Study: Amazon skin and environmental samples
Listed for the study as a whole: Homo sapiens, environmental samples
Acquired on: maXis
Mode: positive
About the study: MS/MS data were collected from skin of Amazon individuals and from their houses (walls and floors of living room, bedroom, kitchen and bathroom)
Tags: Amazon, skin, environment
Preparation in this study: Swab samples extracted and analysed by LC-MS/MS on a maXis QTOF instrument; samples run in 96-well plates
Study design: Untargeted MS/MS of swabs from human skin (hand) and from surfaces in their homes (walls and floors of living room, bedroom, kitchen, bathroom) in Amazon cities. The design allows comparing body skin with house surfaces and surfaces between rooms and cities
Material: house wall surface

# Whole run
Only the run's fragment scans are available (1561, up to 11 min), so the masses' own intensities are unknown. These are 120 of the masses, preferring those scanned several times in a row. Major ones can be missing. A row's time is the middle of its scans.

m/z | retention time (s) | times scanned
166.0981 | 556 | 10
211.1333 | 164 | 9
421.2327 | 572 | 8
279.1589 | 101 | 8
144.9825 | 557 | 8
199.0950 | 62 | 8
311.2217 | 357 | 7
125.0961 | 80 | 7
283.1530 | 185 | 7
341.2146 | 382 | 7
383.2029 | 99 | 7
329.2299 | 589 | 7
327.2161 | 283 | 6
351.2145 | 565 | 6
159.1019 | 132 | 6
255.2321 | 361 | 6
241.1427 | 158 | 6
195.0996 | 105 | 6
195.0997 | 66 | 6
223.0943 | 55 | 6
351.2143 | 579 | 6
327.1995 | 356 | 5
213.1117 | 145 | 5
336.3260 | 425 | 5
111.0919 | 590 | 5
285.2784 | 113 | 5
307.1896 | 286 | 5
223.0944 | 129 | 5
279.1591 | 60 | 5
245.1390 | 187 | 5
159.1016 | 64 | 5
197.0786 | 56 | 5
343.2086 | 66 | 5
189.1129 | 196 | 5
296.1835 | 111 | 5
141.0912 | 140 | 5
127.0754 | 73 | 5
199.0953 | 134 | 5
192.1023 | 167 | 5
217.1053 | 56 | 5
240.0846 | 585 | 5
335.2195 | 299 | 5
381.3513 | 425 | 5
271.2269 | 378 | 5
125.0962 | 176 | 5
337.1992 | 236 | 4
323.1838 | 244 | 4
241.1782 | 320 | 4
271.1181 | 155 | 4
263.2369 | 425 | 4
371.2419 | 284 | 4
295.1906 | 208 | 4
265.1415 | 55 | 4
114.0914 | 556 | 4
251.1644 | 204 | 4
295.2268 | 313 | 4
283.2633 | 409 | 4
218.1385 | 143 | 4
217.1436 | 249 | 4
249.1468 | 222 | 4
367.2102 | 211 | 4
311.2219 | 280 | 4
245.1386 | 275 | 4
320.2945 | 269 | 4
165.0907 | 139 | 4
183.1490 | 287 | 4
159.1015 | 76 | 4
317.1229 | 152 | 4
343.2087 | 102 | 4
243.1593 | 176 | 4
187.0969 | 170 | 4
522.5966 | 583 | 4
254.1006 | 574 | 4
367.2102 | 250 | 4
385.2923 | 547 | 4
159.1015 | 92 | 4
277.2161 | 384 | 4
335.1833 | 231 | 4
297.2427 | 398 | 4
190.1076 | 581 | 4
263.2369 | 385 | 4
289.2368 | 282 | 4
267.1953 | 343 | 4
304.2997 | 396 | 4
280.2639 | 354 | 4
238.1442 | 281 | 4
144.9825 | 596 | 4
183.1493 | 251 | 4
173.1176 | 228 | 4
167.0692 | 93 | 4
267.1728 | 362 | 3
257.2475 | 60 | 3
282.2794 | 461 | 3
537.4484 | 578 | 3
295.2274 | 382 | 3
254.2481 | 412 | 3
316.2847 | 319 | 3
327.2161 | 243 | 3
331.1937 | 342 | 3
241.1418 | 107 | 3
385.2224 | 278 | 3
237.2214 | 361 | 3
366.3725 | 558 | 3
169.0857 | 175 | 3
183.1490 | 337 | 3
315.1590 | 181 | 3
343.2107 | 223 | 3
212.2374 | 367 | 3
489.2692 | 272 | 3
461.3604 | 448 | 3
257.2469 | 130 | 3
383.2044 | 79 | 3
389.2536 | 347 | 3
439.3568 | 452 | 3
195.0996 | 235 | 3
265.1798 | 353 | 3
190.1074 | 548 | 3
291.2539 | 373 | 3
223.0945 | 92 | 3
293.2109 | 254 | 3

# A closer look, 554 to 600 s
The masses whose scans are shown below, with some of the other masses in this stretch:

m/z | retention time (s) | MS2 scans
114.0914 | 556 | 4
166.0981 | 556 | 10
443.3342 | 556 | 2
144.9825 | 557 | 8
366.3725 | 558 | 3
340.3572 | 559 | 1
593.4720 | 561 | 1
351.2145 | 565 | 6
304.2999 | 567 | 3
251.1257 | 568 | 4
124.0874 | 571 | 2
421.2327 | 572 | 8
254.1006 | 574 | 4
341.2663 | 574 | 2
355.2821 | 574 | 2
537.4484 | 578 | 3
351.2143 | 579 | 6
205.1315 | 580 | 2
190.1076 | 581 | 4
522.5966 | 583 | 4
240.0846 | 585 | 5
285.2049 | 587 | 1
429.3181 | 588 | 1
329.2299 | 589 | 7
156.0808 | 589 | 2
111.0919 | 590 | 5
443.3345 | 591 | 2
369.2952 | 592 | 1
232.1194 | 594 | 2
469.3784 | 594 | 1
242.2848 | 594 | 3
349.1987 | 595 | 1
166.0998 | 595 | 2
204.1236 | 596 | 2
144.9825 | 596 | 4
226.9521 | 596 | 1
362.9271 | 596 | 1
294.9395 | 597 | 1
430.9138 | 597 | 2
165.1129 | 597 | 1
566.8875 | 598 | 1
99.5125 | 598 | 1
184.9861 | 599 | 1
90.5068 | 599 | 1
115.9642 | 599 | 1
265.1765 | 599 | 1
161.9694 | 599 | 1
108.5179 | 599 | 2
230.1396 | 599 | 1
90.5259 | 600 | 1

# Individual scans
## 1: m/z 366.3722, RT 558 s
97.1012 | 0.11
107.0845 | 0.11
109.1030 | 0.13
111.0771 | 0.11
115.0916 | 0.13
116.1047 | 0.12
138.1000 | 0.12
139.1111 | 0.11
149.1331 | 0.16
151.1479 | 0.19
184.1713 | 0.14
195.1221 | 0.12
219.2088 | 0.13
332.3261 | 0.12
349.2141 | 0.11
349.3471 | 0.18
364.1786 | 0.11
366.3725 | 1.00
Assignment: Ion formula probably C24H48NO+. This scan alone may not settle the call.

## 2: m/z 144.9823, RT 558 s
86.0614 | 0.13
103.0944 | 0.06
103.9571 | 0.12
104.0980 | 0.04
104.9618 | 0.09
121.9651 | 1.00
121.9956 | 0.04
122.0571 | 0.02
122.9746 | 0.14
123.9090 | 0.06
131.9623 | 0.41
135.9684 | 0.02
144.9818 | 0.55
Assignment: Ion formula probably C5H2N2NaS+. This scan alone may not settle the call. Some main peaks are unassigned, so the spectrum may be mixed.

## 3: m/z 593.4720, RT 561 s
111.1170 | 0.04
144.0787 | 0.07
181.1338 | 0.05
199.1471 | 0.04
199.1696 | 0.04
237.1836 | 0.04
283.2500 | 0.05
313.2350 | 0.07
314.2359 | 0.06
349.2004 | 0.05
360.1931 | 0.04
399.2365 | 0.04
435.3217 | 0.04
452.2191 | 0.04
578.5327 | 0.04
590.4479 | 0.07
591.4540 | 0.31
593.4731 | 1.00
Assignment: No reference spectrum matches. No confident formula. Small ions: 111.1170 C8H15+.

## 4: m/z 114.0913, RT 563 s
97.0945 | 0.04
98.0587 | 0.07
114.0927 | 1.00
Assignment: Composition C6H12NO+; not identified further. This scan alone may not settle the call.

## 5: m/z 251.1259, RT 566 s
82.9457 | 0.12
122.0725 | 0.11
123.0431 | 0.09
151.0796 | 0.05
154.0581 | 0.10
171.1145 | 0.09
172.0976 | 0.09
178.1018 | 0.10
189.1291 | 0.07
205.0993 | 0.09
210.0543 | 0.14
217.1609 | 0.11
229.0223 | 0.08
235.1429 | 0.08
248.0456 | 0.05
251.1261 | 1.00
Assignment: Ion formula probably C12H20NaO4+. This scan alone may not settle the call.

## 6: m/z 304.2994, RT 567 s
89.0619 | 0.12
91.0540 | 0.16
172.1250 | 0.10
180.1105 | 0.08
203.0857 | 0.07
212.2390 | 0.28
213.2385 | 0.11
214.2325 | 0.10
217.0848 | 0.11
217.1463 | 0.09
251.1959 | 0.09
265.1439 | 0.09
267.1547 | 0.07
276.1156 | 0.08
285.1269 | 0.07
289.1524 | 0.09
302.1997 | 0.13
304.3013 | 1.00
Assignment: Composition C21H38N+; not identified further.

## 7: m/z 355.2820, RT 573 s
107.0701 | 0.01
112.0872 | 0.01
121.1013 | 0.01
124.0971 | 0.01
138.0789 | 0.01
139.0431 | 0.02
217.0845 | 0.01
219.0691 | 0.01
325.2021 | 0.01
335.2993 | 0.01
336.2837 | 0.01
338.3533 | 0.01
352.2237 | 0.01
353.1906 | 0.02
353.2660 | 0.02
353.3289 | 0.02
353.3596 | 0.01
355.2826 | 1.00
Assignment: Ion formula probably C19H40NaO4+. This ion alone may not settle the call.

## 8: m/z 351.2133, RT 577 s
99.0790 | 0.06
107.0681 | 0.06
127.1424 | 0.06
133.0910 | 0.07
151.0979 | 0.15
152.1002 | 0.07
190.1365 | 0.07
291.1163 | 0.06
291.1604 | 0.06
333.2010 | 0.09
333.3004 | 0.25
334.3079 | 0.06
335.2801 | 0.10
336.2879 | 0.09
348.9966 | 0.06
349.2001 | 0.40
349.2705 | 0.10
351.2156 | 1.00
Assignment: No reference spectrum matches. No confident formula. Neutral losses: H2O to 333.2010.

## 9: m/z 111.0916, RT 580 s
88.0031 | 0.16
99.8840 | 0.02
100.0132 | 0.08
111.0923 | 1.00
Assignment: Ion formula probably C6H11N2+.

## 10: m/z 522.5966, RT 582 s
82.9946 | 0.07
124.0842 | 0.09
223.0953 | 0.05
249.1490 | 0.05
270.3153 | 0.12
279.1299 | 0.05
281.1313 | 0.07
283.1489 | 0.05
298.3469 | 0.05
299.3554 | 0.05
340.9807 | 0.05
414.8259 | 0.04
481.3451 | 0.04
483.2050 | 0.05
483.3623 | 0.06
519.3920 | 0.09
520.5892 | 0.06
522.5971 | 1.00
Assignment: Ion formula probably C36H76N+.

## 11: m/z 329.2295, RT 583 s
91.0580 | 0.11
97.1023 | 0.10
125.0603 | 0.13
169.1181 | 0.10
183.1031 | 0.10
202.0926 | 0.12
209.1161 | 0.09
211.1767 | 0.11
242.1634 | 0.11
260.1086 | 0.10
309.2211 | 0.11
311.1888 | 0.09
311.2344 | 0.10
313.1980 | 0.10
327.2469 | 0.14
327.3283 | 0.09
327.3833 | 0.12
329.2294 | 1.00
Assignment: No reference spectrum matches. No confident formula. Small ions: 125.0603 C7H9O2+.

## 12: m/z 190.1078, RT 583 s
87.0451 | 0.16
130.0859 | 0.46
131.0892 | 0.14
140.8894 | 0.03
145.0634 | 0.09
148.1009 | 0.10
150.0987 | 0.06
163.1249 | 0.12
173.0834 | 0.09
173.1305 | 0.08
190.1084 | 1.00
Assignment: Composition C8H16NO4+; not identified further. This scan alone may not settle the call.

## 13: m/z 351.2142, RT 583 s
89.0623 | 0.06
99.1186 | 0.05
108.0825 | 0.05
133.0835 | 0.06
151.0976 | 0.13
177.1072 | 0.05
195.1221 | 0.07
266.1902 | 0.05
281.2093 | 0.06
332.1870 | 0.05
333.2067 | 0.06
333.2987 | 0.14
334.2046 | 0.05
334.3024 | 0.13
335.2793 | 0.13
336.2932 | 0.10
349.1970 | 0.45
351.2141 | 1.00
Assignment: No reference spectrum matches. No confident formula.

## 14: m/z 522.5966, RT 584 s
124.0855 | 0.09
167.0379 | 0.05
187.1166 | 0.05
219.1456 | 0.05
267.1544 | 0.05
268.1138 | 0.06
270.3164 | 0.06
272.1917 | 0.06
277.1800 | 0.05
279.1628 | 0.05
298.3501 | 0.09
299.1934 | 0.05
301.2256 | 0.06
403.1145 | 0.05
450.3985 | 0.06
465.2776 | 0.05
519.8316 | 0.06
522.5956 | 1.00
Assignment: Ion formula probably C36H76N+.

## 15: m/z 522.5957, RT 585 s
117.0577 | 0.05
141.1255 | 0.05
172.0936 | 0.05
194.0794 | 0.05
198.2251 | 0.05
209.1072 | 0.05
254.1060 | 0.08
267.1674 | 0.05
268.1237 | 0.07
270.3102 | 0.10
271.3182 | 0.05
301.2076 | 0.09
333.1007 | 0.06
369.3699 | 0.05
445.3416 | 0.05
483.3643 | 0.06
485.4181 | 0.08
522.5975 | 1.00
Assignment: Ion formula probably C36H76N+. This scan alone may not settle the call.

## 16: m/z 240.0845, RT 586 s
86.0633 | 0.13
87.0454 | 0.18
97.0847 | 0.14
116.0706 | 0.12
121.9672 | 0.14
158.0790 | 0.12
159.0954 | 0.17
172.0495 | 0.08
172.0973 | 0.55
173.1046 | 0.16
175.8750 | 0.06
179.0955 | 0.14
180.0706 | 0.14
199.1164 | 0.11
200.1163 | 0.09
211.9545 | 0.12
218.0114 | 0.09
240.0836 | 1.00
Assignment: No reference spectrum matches. No confident formula. Small ions: 172.0973 C8H14NO3+, 116.0706 C5H10NO2+.

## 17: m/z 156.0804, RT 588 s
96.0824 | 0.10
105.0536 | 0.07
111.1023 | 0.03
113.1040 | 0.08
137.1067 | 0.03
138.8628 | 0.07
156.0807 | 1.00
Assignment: Ion formula probably C11H10N+. This scan alone may not settle the call.

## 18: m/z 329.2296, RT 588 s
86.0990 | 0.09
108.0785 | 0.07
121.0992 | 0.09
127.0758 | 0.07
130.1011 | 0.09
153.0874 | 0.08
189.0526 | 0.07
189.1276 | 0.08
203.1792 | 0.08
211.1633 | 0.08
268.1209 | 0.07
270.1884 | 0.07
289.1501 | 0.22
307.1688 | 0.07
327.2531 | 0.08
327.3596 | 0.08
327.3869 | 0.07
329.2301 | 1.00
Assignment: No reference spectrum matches. No confident formula. Small ions: 127.0758 C7H11O2+.

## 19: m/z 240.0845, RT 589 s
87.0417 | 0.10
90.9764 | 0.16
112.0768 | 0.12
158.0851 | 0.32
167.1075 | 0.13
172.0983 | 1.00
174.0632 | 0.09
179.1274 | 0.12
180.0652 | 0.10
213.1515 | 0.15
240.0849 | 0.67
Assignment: Ion formula probably C9H15NNaO5+. This ion alone may not settle the call.

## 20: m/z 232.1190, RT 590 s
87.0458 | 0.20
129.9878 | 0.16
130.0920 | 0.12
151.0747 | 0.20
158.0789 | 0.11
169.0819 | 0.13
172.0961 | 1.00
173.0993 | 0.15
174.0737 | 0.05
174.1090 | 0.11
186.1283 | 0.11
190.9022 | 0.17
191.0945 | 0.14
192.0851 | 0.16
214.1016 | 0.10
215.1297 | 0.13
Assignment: Ion formula probably C10H18NO5+.

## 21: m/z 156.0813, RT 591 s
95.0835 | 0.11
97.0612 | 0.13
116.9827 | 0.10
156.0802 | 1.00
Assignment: Ion formula probably C11H10N+. This scan alone may not settle the call.

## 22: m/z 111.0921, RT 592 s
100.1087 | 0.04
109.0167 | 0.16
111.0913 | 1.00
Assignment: Ion formula probably C6H11N2+. This scan alone may not settle the call.

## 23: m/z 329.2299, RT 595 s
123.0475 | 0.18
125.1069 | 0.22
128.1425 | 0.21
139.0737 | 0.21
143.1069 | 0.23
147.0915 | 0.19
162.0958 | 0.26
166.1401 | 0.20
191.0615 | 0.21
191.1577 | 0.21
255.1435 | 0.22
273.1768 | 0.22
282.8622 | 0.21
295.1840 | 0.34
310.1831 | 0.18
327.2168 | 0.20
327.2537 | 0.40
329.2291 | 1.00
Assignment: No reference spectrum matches. No confident formula. Small ions: 147.0915 C9H11N2+, 128.1425 C8H18N+, 125.1069 C7H13N2+.

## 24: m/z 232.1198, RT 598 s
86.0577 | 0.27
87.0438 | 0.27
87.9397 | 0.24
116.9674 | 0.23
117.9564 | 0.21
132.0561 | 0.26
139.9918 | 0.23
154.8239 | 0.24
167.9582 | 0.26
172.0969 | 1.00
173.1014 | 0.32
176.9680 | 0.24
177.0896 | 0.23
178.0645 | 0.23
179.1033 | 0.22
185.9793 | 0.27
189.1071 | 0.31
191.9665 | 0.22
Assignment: Ion formula probably C10H18NO5+. This scan alone may not settle the call. Some main peaks are unassigned, so the spectrum may be mixed.

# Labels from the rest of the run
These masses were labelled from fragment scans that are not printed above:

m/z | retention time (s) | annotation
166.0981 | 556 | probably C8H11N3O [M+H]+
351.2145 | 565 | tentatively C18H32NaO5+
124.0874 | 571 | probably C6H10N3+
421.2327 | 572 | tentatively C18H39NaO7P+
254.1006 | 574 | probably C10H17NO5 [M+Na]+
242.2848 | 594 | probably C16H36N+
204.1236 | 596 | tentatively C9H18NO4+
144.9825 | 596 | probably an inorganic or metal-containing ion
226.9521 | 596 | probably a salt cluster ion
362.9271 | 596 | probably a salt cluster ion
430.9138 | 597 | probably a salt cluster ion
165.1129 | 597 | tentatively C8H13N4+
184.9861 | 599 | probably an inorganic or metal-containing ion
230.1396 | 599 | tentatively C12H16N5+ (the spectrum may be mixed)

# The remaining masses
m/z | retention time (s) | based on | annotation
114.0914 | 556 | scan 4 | probably C6H12NO+
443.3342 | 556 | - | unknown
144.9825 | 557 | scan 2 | tentatively C5H2N2NaS+ (the spectrum may be mixed)
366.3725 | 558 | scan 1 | tentatively C24H48NO+
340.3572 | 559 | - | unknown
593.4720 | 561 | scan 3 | unknown
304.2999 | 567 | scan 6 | probably C21H38N+
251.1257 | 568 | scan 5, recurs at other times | tentatively C12H20NaO4+ (perhaps background, or a peak's tail)
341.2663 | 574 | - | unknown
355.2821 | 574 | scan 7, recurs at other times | tentatively C19H40NaO4+ (perhaps background, or a peak's tail)
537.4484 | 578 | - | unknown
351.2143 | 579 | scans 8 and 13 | unknown
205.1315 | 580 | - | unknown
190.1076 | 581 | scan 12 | probably C8H16NO4+
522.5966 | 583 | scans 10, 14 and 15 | tentatively C36H76N+
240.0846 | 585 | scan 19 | tentatively C9H15NNaO5+
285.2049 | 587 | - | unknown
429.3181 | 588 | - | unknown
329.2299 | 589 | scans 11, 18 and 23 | unknown
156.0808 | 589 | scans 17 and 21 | tentatively C11H10N+
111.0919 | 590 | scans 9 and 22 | tentatively C6H11N2+
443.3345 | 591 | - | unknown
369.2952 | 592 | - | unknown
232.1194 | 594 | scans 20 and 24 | tentatively C10H18NO5+
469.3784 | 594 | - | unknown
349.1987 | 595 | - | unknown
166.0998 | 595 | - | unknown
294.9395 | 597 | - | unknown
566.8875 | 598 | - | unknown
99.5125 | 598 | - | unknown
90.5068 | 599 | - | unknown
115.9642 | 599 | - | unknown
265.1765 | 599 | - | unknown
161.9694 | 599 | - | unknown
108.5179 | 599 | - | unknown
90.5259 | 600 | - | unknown